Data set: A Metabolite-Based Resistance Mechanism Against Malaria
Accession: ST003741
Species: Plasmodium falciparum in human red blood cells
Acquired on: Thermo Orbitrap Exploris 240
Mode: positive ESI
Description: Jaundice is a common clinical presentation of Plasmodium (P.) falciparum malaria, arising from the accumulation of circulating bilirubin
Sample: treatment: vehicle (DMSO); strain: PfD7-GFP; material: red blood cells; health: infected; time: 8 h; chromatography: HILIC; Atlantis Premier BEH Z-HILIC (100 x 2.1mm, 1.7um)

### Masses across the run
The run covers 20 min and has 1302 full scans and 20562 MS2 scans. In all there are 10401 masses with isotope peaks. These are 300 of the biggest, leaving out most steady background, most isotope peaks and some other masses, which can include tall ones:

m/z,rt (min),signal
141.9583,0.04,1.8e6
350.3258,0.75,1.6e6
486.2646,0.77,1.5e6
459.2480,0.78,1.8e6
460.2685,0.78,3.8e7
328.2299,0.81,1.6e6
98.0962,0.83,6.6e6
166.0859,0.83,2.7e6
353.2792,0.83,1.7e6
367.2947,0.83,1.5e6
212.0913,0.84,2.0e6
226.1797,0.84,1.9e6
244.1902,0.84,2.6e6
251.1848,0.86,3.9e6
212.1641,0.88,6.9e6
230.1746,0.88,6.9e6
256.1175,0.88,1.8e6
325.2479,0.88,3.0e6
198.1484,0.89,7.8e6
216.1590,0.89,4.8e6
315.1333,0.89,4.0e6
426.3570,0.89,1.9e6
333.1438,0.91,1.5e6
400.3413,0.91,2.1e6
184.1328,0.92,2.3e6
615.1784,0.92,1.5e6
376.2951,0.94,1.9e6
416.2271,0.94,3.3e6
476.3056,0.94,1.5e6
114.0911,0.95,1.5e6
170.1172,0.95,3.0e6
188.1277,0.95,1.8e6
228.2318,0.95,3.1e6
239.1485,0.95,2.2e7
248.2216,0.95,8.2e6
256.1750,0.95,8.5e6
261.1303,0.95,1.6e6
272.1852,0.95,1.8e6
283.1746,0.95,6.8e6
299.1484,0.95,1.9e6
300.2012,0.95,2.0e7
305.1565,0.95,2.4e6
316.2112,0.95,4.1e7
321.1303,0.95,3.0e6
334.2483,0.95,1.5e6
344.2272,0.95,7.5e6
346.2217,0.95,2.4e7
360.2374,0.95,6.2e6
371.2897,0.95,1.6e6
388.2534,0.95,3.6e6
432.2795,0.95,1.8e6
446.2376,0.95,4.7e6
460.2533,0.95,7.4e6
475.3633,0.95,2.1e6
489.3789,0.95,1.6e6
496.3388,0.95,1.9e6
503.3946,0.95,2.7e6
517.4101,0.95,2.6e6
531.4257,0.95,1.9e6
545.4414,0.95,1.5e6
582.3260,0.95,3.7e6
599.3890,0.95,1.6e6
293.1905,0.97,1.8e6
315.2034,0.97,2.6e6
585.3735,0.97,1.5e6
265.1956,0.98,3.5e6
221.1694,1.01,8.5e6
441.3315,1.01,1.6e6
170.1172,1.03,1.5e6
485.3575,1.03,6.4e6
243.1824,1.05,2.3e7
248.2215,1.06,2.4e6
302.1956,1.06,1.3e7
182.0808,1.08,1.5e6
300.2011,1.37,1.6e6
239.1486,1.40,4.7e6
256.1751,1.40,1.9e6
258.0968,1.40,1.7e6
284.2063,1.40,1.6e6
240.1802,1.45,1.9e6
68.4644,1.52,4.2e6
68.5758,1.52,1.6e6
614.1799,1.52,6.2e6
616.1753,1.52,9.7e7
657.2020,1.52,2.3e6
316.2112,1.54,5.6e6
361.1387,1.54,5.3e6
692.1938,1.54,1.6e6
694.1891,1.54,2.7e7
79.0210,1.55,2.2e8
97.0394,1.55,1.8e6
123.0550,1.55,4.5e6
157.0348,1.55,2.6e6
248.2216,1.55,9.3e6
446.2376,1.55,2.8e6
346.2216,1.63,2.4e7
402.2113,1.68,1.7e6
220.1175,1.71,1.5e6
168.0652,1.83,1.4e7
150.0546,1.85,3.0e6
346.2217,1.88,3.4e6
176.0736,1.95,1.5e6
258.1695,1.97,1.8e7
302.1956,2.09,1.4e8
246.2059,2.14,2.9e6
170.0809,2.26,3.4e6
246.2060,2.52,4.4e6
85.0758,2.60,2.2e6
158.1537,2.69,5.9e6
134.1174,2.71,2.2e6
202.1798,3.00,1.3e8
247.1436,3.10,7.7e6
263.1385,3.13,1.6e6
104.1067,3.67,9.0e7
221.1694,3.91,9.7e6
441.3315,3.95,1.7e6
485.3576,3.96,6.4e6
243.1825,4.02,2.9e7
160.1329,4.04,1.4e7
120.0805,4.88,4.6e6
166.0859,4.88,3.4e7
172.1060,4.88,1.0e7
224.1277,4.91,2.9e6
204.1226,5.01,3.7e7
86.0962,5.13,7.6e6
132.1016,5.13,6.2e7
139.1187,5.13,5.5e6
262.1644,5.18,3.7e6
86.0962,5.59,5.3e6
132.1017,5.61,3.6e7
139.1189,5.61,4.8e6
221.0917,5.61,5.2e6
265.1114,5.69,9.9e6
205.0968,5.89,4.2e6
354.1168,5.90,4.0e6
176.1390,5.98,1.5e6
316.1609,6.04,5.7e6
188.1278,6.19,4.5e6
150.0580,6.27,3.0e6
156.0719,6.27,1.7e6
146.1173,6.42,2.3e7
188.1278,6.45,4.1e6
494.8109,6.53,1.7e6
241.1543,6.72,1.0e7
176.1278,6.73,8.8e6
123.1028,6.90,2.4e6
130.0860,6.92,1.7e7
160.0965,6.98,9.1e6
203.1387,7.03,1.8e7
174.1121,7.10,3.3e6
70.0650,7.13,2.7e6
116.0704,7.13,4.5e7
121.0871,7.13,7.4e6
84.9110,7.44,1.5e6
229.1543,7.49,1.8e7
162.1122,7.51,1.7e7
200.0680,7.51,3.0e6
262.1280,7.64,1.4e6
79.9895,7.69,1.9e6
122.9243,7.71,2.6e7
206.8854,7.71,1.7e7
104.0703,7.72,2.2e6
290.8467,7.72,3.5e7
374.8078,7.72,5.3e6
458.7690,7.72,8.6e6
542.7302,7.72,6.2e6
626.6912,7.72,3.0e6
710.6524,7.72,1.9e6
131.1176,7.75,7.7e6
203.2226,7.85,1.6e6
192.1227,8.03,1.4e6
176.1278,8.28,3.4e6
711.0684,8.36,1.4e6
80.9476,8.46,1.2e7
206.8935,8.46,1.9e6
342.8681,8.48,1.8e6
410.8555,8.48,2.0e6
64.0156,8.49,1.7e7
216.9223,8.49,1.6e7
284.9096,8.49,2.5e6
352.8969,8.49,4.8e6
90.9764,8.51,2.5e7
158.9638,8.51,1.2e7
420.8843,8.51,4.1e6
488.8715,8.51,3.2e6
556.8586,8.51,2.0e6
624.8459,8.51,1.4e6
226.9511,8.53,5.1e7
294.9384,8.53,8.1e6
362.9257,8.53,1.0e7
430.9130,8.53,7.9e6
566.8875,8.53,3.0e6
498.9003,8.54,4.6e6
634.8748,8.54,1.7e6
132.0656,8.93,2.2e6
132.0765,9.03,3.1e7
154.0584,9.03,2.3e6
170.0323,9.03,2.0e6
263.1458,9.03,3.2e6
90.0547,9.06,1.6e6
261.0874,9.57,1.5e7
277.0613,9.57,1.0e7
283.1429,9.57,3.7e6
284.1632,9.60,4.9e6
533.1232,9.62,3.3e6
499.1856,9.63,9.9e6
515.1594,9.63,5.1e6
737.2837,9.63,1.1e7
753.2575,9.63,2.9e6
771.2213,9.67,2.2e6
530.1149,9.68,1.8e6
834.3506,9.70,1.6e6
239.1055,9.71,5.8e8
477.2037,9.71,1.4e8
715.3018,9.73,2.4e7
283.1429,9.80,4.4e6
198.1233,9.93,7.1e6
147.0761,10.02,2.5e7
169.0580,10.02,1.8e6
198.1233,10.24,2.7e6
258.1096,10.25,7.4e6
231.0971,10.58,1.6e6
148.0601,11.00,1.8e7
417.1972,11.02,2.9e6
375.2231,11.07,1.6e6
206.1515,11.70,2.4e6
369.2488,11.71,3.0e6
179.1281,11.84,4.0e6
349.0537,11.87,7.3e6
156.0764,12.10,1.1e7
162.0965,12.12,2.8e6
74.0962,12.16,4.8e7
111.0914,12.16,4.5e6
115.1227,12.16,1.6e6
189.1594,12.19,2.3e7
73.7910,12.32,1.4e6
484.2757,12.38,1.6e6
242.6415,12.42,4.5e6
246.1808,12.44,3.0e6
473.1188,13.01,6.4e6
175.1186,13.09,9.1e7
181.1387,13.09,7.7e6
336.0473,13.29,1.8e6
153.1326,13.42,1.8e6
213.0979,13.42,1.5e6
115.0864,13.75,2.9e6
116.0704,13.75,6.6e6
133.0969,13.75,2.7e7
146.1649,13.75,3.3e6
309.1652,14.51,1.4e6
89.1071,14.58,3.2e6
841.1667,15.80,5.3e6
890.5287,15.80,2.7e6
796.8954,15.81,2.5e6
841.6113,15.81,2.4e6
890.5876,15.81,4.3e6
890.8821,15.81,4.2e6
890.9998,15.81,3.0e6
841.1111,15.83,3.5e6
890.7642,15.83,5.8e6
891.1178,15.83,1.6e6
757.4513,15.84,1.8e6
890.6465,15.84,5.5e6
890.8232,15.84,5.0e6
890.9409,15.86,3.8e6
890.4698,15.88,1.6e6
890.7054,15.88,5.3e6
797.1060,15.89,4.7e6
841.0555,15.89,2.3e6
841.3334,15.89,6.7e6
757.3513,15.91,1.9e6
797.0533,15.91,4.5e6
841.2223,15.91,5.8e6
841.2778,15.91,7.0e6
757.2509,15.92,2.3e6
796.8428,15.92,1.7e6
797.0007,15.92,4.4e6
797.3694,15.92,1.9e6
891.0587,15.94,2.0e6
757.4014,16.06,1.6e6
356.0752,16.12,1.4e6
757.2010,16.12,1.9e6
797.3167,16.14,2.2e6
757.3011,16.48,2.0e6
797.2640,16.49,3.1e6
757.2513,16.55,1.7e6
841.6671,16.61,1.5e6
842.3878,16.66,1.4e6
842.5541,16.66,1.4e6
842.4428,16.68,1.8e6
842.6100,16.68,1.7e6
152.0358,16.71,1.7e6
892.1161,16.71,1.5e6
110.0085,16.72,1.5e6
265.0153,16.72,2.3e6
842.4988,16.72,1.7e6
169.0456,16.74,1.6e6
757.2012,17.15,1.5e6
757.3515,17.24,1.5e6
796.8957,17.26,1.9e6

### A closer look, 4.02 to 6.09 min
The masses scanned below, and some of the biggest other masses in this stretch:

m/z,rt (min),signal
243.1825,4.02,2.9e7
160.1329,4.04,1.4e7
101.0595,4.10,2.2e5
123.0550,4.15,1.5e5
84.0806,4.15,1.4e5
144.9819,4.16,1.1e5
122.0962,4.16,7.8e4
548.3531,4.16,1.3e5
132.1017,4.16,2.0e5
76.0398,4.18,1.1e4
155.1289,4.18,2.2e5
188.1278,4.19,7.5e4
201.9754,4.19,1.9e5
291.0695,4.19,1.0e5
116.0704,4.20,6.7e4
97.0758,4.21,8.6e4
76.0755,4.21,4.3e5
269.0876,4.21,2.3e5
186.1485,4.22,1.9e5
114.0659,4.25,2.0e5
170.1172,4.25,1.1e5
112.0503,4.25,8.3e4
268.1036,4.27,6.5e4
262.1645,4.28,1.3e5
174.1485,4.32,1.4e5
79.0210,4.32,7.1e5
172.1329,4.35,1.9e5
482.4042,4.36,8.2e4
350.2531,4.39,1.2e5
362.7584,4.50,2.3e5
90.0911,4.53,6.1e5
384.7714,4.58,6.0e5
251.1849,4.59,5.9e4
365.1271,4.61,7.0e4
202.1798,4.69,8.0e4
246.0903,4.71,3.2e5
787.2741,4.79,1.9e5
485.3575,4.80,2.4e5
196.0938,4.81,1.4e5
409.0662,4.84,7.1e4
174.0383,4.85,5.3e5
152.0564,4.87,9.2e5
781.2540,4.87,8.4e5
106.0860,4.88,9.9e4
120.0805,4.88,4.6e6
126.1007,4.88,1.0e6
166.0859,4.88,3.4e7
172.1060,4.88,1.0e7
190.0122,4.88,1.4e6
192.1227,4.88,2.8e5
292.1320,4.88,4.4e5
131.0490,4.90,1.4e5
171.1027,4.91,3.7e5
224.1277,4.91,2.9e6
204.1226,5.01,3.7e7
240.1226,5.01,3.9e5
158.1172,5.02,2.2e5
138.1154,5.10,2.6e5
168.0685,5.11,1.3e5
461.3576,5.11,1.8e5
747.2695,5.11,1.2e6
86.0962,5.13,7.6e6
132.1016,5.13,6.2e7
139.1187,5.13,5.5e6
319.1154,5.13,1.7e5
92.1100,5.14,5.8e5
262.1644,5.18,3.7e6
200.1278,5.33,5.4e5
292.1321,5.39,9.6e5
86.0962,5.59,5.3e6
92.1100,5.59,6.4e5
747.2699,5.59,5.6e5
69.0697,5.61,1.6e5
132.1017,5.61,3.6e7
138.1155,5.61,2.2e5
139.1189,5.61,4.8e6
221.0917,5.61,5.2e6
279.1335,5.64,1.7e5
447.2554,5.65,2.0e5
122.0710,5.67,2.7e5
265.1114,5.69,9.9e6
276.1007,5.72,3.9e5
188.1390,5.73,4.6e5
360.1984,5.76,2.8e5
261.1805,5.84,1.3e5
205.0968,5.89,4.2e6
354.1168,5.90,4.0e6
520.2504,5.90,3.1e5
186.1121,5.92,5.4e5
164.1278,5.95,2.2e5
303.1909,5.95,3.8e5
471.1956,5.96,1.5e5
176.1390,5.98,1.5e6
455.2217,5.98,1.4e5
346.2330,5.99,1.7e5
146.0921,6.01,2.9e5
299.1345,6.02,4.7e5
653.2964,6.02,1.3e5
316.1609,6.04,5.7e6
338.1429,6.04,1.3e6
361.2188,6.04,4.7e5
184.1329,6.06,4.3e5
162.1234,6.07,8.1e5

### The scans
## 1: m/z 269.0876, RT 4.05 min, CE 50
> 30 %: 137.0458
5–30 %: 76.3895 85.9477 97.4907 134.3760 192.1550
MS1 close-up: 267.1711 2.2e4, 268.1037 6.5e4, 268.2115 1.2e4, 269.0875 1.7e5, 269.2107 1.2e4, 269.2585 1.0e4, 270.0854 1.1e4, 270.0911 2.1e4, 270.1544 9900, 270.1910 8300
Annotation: Precursor loses C5H8O4 to 137.0458. Ion formula C10H13N4O5+; adduct and structure open. Confidence 0.98.
Candidates for C10H12N4O5 [M+H]+, with the chance of each:
  Inosine, O=c1nc[nH]c2c1ncn2C1OC(CO)C(O)C1O (0.37)
  Allopurinol riboside, OCC1OC(n2ncc3c(O)ncnc32)C(O)C1O (0.09)
  O=c1ncn(C2OC(CO)C(O)C2O)c2nc[nH]c12 (0.03)
  none of these (0.51)

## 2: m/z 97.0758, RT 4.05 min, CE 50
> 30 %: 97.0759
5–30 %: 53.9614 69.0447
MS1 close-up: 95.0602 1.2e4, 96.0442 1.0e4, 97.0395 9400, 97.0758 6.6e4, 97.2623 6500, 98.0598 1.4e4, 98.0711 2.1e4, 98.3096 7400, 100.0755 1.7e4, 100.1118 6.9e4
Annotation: Precursor loses C2H4 to 69.0447. Ion formula C5H9N2+; adduct and structure open. A better scan would help confirm this. Confidence 0.95.

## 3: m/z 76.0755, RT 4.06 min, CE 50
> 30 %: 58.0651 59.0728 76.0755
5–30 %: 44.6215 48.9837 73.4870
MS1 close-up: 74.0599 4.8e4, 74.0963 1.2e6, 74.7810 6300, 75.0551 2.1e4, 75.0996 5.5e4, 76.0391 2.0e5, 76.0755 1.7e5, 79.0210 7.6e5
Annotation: Precursor loses H2O to 58.0651. Ion C3H10NO+, likely [M+H]+ of C3H9NO; structure open. Confidence 0.86. The spectrum may be mixed.
Candidates, with the chance of each:
  Trimethylamine N-oxide, C[N+](C)(C)[O-] as [M+H]+ (0.37)
  N-methylethanamine oxide, CC[NH+](C)[O-] as [M+H]+ (0.05)
  Hydroxytrimethylaminium, C[N+](C)(C)O as [M]+ (0.05)
  none of these (0.53)

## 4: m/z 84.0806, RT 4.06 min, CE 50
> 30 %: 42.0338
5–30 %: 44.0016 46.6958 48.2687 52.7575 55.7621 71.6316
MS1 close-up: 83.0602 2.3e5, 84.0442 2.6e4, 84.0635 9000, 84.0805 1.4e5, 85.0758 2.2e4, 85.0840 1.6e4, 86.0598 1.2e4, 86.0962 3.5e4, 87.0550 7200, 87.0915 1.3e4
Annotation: Precursor loses C3H6 to 42.0338. Best ion formula, uncertain: C5H10N+. Possibly formed in the source. Confidence 0.84.

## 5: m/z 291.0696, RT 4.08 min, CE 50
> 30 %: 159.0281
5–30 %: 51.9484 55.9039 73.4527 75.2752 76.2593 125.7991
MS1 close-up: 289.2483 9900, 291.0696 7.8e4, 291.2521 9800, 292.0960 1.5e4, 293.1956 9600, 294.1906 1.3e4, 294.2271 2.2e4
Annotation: Precursor loses C5H8O4 to 159.0281. Best ion formula, uncertain: C10H12N4NaO5+. Much of the strong signal is not assigned to this ion.

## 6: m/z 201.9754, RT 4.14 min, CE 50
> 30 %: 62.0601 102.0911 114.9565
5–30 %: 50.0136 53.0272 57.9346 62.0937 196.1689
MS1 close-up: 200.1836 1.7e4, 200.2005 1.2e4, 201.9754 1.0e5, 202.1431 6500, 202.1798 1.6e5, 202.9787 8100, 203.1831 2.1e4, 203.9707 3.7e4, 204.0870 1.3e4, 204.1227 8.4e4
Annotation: Likely inorganic or metal-containing ion. A better scan would help confirm this. Confidence 0.78. The spectrum may be mixed.

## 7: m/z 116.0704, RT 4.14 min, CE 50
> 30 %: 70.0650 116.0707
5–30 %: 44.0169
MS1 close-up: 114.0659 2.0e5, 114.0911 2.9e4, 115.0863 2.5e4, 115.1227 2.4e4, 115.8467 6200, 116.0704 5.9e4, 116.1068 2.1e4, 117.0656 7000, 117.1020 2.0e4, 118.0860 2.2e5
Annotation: Precursor loses CH2O2 to 70.0650. Ion C5H10NO2+, likely [M+H]+ of C5H9NO2; structure open. A better scan would help confirm this. Confidence 0.78.
Candidates for C5H9NO2 [M+H]+, with the chance of each:
  Proline, O=C(O)C1CCCN1 (0.33)
  none of these (0.67)

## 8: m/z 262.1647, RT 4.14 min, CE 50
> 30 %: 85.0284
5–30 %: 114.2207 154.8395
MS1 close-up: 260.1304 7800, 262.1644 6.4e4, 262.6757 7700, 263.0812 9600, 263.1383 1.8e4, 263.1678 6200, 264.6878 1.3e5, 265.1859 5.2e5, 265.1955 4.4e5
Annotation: Ion formula C12H24NO5+; adduct and structure open. A better scan would help confirm this. Confidence 0.97.

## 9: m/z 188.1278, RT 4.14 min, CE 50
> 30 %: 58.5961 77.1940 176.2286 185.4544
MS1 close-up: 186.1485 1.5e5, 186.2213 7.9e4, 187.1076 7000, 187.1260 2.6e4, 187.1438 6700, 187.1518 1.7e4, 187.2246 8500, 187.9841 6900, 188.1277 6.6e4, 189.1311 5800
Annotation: Ion formula C9H18NO3+; adduct and structure open. This ion alone may not settle the call. Much of the strong signal is not assigned to this ion.

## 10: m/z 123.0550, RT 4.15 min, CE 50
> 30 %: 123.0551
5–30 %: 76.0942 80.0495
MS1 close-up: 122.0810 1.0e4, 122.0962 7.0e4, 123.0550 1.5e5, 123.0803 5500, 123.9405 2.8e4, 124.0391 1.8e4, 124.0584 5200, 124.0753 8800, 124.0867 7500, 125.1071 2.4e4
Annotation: Precursor loses HNCO to 80.0495. Ion C6H7N2O+, likely [M+H]+ of C6H6N2O; structure open. A better scan would help confirm this. Confidence 0.79.
Candidates for C6H6N2O [M+H]+, with the chance of each:
  Nicotinamide, NC(=O)c1cccnc1 (0.44)
  Isonicotinamide, NC(=O)c1ccncc1 (0.16)
  CC1=NNC(=O)C12C=C2 (in silico) (0.03)
  none of these (0.37)

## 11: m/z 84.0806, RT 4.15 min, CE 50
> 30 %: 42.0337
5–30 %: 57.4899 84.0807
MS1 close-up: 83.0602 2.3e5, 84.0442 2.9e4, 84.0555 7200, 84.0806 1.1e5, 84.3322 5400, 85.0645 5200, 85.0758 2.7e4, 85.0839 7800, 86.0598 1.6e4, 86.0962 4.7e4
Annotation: Precursor loses C3H6 to 42.0337. Ion formula C5H10N+; adduct and structure open. A better scan would help confirm this. Confidence 0.98.

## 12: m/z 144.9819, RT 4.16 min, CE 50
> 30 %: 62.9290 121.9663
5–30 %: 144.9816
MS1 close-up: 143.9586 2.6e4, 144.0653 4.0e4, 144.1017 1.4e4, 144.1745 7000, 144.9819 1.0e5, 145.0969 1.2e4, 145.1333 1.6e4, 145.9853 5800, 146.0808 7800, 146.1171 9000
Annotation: Likely inorganic or metal-containing ion. Confidence 0.80.

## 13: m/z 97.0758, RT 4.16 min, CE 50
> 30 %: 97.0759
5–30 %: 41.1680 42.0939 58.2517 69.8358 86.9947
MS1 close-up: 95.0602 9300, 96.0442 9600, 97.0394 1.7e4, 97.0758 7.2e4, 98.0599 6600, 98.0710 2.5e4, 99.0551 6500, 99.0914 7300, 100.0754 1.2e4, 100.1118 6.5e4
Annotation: Ion formula C5H9N2+; adduct and structure open. A better scan would help confirm this.

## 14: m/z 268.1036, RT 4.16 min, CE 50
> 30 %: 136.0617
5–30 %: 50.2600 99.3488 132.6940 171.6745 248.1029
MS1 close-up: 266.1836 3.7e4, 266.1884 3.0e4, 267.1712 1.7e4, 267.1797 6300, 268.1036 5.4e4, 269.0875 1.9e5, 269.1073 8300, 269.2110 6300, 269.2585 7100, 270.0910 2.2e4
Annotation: Precursor loses C5H8O4 to 136.0617. Ion formula C10H14N5O4+; adduct and structure open. A better scan would help confirm this. Confidence 0.91.
Candidates for C10H13N5O4 [M+H]+, with the chance of each:
  2-(hydroxymethyl)-5-(2-imino-1H-purin-9-yl)oxolane-3,4-diol, N=c1nc2c(c[nH]1)ncn2C1OC(CO)C(O)C1O (0.12)
  Adenosine, Nc1ncnc2c1ncn2C1OC(CO)C(O)C1O (0.05)
  2-(6-aminopurin-9-yl)oxane-3,4,5-triol, Nc1ncnc2c1ncn2C1OCC(O)C(O)C1O (0.03)
  none of these (0.80)

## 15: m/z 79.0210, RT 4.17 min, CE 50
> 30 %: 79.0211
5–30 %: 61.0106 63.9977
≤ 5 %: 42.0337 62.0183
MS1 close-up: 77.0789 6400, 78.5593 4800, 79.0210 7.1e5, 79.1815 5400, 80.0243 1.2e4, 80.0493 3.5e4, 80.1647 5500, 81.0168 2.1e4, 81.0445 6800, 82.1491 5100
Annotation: Precursor loses H2O to 61.0106. Best structure, with high confidence: Dimethyl sulfoxide, C[S+](C)[O-] (C2H6OS, [M+H]+). Confidence 0.90.
Candidates for C2H6OS [M+H]+, with the chance of each:
  Dimethyl sulfoxide, C[S+](C)[O-] (0.90)
  none of these (0.10)

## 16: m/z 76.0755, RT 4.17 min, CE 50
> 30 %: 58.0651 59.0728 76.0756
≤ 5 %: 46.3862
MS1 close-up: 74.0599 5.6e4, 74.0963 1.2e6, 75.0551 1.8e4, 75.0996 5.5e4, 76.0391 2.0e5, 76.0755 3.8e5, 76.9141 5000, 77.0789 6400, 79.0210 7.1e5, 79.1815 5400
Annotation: Precursor loses H2O to 58.0651. Best structure, with high confidence: Trimethylamine N-oxide, C[N+](C)(C)[O-] (C3H9NO, [M+H]+). Confidence 0.90.
Candidates for C3H9NO [M+H]+, with the chance of each:
  Trimethylamine N-oxide, C[N+](C)(C)[O-] (0.90)
  none of these (0.10)

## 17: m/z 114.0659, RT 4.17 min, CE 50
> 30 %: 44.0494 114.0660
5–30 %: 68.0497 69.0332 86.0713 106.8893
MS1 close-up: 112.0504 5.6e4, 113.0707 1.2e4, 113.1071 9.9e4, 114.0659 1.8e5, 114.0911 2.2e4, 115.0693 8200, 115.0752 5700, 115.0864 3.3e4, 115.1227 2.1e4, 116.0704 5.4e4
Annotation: Precursor loses CO to 86.0713. Fragment formulas: 86.0713 C3H8N3+, 44.0494 C2H6N+. Likely Creatinine, CN1CC(=O)NC1=N (C4H7N3O, [M+H]+). Confidence 0.85.
Candidates for C4H7N3O [M+H]+, with the chance of each:
  Creatinine, CN1CC(=O)NC1=N (0.85)
  none of these (0.15)

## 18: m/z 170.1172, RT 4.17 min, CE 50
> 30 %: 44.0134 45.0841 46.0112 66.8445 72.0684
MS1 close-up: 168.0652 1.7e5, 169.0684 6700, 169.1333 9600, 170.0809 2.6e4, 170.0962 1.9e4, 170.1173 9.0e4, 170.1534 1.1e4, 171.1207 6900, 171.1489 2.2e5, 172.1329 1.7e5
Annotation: Ion formula C9H16NO2+; adduct and structure open. Much of the strong signal is not assigned to this ion.

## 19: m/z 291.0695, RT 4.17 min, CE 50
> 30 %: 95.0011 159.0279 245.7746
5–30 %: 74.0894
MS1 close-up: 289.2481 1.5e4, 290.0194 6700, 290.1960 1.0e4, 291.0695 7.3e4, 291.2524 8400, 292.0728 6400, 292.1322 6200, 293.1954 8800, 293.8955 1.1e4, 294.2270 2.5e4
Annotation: Precursor loses C5H8O4 to 159.0279. Best ion formula, uncertain: C10H12N4NaO5+. Confidence 0.60.
Candidates for C10H12N4O5 [M+Na]+, with the chance of each:
  Inosine, O=c1nc[nH]c2c1ncn2C1OC(CO)C(O)C1O (0.37)
  none of these (0.63)

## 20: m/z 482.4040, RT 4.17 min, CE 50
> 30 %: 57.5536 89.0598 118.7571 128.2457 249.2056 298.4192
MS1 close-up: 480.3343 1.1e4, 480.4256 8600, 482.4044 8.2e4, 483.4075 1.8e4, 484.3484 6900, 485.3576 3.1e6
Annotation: Best ion formula, uncertain: C25H56NO7+. A better scan would help confirm this.

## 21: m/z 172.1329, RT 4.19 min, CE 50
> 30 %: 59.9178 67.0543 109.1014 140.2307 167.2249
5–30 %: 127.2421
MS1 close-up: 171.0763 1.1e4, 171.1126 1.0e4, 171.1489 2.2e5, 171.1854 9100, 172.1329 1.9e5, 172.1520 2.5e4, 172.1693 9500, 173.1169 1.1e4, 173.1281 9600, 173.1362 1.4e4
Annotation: Fragments: 109.1014 C8H13+, 67.0543 C5H7+. Ion formula C9H18NO2+; adduct and structure open. Confidence 0.99.

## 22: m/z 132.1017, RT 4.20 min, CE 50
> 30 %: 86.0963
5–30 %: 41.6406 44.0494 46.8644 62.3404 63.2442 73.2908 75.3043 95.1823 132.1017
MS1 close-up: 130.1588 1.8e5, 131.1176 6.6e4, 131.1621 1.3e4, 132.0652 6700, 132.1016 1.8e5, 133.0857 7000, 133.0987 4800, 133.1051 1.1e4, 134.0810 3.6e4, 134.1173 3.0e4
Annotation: Precursor loses CH2O2 to 86.0963. Ion C6H14NO2+, likely [M+H]+ of C6H13NO2; structure open. Confidence 0.99. Class: Carboxylic acids and derivatives.
Candidates for C6H13NO2 [M+H]+, with the chance of each:
  Leucine, CC(C)CC(N)C(=O)O (0.38)
  none of these (0.62)

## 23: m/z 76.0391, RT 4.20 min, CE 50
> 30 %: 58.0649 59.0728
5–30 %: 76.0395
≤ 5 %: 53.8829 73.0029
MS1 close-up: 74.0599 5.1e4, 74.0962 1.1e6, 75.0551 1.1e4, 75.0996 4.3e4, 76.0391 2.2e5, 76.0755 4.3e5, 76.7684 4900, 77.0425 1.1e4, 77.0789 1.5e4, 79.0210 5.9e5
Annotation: Best ion formula, uncertain: C2H6NO2+. Much of the strong signal is not assigned to this ion. The spectrum may be mixed.

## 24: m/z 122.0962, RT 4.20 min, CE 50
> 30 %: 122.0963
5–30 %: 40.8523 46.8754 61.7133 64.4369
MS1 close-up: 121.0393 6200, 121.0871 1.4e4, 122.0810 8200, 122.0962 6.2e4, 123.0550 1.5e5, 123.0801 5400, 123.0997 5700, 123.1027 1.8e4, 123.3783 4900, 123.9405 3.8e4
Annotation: Best ion formula, uncertain: C8H12N+. A better scan would help confirm this.

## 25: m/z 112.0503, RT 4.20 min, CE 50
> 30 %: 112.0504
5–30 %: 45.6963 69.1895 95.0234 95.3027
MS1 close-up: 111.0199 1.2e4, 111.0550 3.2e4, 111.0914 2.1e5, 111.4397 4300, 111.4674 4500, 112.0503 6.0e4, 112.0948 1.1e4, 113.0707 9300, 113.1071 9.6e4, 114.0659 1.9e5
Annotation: Precursor loses NH3 to 95.0234. Ion formula C4H6N3O+; adduct and structure open. A better scan would help confirm this.

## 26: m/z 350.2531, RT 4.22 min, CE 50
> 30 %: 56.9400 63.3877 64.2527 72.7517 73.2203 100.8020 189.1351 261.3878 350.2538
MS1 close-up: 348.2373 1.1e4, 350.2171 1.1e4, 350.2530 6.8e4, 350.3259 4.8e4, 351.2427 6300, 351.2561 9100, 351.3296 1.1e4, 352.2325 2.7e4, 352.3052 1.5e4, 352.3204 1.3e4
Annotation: Best ion formula, uncertain: C17H36NO6+. This ion alone may not settle the call. Much of the strong signal is not assigned to this ion.

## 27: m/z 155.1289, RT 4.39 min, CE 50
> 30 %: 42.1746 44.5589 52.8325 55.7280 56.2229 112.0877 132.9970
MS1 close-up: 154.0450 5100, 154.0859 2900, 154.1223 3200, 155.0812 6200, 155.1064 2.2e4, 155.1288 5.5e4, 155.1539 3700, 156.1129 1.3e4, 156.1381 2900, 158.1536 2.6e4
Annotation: Ion formula C7H15N4+; adduct and structure open. A better scan would help confirm this. Much of the strong signal is not assigned to this ion.

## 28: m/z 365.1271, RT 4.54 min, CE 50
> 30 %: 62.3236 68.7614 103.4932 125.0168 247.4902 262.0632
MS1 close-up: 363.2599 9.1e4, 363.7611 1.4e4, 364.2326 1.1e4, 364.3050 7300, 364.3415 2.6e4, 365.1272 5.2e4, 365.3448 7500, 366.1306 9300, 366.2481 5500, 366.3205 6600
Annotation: Best ion formula, uncertain: C16H21N4O4S+. Much of the strong signal is not assigned to this ion.

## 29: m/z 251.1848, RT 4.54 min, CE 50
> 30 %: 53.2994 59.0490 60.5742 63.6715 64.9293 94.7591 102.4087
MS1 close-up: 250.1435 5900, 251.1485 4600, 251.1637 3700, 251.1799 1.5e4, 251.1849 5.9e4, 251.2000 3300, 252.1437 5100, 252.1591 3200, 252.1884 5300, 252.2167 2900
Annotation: Ion formula C12H27O5+; adduct and structure open. A better scan would help confirm this. Much of the strong signal is not assigned to this ion.

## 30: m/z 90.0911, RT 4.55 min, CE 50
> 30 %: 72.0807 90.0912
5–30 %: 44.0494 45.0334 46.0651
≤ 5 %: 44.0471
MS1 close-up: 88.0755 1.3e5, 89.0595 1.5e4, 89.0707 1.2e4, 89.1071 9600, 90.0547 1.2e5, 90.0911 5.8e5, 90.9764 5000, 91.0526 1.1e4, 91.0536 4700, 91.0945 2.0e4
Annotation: Precursor loses H2O to 72.0807, C2H7N to 45.0334, C2H6O to 44.0494. Ion C4H12NO+, likely [M+H]+ of C4H11NO; structure open. A better scan would help confirm this. Confidence 0.93.
Candidates for C4H11NO [M+H]+, with the chance of each:
  2-(ethylamino)ethanol, CCNCCO (0.34)
  Dimethylethanolamine, CN(C)CCO (0.32)
  none of these (0.34)

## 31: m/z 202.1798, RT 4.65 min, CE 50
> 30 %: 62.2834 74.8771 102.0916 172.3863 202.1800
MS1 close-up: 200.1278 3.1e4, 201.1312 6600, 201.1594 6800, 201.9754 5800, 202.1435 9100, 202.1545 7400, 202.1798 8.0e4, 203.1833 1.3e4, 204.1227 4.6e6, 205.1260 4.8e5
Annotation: Ion formula C11H24NO2+; adduct and structure open. A better scan would help confirm this.

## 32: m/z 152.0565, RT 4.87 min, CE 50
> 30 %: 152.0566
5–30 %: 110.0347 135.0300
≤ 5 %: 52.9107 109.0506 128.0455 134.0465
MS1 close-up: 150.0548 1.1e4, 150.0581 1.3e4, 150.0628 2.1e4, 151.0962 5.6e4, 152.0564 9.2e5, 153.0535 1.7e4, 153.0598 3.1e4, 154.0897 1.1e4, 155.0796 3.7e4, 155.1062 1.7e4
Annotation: Assigned ions: 135.0300 C5H3N4O+, 110.0347 C4H4N3O+, 109.0506 C4H5N4+. [M+H]+ of guanine (C5H5N5O); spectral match. Nc1nc(O)c2[nH]cnc2n1

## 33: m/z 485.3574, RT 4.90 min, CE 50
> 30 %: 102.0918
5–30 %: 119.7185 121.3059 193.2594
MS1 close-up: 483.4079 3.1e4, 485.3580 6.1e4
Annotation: Tentatively CC1(C)CC(OC(=O)CCC(=O)OC2CC(C)(C)N(CCO)C(C)(C)C2)CC(C)(C)N1CCO (C26H48N2O6, [M+H]+). A better scan would help confirm this. Confidence 0.60.
Candidates for C26H48N2O6 [M+H]+, with the chance of each:
  CC1(C)CC(OC(=O)CCC(=O)OC2CC(C)(C)N(CCO)C(C)(C)C2)CC(C)(C)N1CCO (0.60)
  CCON1C(C)(C)CC(OC(=O)CCC(=O)OC2CC(C)(C)N(OCC)C(C)(C)C2)CC1(C)C (0.04)
  none of these (0.36)

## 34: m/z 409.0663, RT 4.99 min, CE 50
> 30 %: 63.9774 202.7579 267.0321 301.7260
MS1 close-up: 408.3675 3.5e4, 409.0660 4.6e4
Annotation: Likely inorganic or metal-containing ion. Confidence 0.65.

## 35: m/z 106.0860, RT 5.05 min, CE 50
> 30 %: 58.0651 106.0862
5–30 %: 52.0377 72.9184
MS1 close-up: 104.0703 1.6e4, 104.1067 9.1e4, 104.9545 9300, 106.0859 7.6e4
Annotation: Ion C4H12NO2+, likely [M+H]+ of C4H11NO2; structure open. Confidence 0.83.
Candidates for C4H8O2 [M+NH4]+, with the chance of each:
  4-Hydroxy-2-butanone, CC(=O)CCO (0.14)
  none of these (0.86)

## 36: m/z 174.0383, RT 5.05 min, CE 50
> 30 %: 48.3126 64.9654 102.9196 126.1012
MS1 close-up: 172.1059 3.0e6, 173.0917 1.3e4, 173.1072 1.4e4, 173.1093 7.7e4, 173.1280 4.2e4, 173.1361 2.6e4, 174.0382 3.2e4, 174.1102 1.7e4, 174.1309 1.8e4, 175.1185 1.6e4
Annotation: Comes out with scan 32, and the two masses fit one molecule, C5H5N5O, as [M+H]+ there and [M+Na]+ here. So this ion is probably C5H5N5NaO+.

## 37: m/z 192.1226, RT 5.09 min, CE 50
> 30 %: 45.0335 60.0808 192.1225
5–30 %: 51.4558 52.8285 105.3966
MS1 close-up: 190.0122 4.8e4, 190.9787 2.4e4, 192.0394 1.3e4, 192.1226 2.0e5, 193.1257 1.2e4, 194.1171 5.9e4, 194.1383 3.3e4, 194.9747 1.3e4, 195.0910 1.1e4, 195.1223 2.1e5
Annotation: Precursor loses C5H8O4 to 60.0808. Assigned product ions: 60.0808 C3H10N+, 45.0335 C2H5O+. Ion formula C8H18NO4+; adduct and structure open. Confidence 0.99.

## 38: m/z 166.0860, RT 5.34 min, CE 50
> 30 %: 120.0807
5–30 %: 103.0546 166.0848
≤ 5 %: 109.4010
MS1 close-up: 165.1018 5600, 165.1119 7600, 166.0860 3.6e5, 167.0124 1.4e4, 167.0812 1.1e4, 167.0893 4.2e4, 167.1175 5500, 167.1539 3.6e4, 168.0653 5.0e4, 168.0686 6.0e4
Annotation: Precursor loses CH2O2 to 120.0807. Ion C9H12NO2+, likely [M+H]+ of C9H11NO2; structure open. A better scan would help confirm this. Confidence 0.73.
Candidates for C9H11NO2 [M+H]+, with the chance of each:
  Phenylalanine, NC(Cc1ccccc1)C(=O)O (0.32)
  none of these (0.68)

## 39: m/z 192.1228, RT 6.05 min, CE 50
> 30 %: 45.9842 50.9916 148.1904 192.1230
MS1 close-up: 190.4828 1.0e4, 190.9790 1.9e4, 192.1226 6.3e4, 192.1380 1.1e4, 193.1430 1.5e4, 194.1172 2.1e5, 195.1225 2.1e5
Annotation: Best ion formula, uncertain: C8H18NO4+. Much of the strong signal is not assigned to this ion.

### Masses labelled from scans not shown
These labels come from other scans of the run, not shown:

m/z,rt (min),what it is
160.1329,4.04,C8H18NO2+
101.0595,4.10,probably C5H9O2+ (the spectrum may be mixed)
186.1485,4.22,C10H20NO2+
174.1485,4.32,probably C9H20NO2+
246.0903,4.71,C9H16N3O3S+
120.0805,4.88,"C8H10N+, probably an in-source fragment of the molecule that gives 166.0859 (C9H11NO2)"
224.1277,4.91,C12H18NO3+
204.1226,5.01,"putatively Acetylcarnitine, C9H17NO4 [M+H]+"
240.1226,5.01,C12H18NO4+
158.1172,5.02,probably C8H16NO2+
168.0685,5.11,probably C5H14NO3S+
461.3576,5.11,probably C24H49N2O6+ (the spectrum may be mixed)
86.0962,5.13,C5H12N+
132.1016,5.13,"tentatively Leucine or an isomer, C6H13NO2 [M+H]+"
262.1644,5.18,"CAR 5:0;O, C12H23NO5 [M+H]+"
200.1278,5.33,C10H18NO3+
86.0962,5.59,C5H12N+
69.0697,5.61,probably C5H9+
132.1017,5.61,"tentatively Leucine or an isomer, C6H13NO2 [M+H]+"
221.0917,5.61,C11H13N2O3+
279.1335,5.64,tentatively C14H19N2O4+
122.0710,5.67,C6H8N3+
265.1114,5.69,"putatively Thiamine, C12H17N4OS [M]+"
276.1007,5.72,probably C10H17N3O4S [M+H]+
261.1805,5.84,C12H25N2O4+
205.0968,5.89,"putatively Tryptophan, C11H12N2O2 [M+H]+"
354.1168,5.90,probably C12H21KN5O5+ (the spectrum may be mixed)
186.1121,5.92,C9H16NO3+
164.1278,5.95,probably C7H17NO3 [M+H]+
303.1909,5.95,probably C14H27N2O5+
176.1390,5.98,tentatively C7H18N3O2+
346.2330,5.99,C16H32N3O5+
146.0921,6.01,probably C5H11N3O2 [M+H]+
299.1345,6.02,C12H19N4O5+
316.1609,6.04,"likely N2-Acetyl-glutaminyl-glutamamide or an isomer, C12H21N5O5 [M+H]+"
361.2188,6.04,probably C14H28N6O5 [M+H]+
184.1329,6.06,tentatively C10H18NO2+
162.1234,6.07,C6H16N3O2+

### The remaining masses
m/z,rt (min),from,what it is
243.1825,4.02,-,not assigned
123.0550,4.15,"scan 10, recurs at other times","probably C6H6N2O [M+H]+ (perhaps background, or a peak's tail)"
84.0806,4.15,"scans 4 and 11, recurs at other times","tentatively C5H10N+ (perhaps background, or a peak's tail)"
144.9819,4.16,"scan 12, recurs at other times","probably an inorganic or metal-containing ion (perhaps background, or a peak's tail)"
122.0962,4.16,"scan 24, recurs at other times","tentatively C8H12N+ (perhaps background, or a peak's tail)"
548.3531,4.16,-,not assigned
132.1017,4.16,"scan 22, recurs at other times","probably C6H13NO2 [M+H]+ (perhaps background, or a peak's tail)"
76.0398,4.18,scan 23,tentatively C2H6NO2+ (the spectrum may be mixed)
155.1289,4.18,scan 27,probably C7H15N4+ (the spectrum may be mixed)
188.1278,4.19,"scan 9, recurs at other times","probably C9H18NO3+ (the spectrum may be mixed) (perhaps background, or a peak's tail)"
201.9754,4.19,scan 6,probably an inorganic or metal-containing ion
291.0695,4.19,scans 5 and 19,tentatively C10H12N4NaO5+ (the spectrum may be mixed)
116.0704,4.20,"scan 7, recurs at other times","probably C5H9NO2 [M+H]+ (perhaps background, or a peak's tail)"
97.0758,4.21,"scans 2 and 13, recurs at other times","probably C5H9N2+ (perhaps background, or a peak's tail)"
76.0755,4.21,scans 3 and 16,"Trimethylamine N-oxide, C3H9NO [M+H]+"
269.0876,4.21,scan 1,C10H13N4O5+
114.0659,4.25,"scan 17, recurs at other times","likely Creatinine, C4H7N3O [M+H]+ (perhaps background, or a peak's tail)"
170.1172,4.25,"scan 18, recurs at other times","probably C9H16NO2+ (the spectrum may be mixed) (perhaps background, or a peak's tail)"
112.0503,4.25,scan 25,probably C4H6N3O+
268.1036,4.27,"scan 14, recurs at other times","probably C10H14N5O4+ (perhaps background, or a peak's tail)"
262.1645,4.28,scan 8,probably C12H24NO5+
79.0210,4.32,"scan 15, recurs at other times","Dimethyl sulfoxide, C2H6OS [M+H]+, usually a lab contaminant (perhaps background, or a peak's tail)"
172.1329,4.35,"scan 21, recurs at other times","C9H18NO2+ (perhaps background, or a peak's tail)"
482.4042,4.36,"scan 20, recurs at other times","tentatively C25H56NO7+ (perhaps background, or a peak's tail)"
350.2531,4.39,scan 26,tentatively C17H36NO6+ (the spectrum may be mixed)
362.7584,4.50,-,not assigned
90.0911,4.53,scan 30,probably C4H11NO [M+H]+
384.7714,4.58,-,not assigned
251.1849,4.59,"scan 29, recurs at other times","probably C12H27O5+ (the spectrum may be mixed) (perhaps background, or a peak's tail)"
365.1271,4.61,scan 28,tentatively C16H21N4O4S+ (the spectrum may be mixed)
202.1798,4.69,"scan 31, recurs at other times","probably C11H24NO2+ (perhaps background, or a peak's tail)"
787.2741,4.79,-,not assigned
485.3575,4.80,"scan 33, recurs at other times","tentatively CC1(C)CC(OC(=O)CCC(=O)OC2CC(C)(C)N(CCO)C(C)(C)C2)CC(C)(C)N1CCO, C26H48N2O6 [M+H]+, usually a lab contaminant (perhaps background, or a peak's tail)"
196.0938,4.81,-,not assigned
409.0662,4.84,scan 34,probably an inorganic or metal-containing ion
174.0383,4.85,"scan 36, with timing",probably [M+Na]+ of the molecule that gives 152.0564 (putatively guanine)
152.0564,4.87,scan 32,"putatively guanine, C5H5N5O [M+H]+"
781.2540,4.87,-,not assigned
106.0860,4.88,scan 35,probably C4H11NO2 [M+H]+
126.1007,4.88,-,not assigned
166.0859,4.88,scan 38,probably C9H11NO2 [M+H]+
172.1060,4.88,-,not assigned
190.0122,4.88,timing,probably [M+K]+ of the molecule that gives 152.0564 (putatively guanine)
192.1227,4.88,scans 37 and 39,C8H18NO4+
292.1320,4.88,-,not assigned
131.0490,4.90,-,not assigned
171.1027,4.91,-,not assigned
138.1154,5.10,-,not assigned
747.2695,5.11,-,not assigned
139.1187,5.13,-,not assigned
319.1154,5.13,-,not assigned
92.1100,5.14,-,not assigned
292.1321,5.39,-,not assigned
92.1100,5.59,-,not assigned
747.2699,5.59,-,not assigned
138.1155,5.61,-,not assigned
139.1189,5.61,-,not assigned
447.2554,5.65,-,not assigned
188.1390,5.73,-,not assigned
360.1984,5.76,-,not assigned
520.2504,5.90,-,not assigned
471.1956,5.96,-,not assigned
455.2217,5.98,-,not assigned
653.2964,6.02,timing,probably [2M+Na]+ of the molecule that gives 316.1609 (likely N2-Acetyl-glutaminyl-glutamamide or an isomer)
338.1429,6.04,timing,probably [M+Na]+ of the molecule that gives 316.1609 (likely N2-Acetyl-glutaminyl-glutamamide or an isomer)

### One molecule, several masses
- At 4.87 min, 3 masses probably come from one molecule, putatively guanine (C5H5N5O): 152.0564 [M+H]+, 174.0383 [M+Na]+ and 190.0122 [M+K]+.
- At 4.88 min, 2 masses probably come from one molecule, C9H11NO2: 166.0859 [M+H]+ and 120.0805 fragment.
- At 6.04 min, 3 masses probably come from one molecule, likely N2-Acetyl-glutaminyl-glutamamide or an isomer (C12H21N5O5): 316.1609 [M+H]+, 338.1429 [M+Na]+ and 653.2964 [2M+Na]+.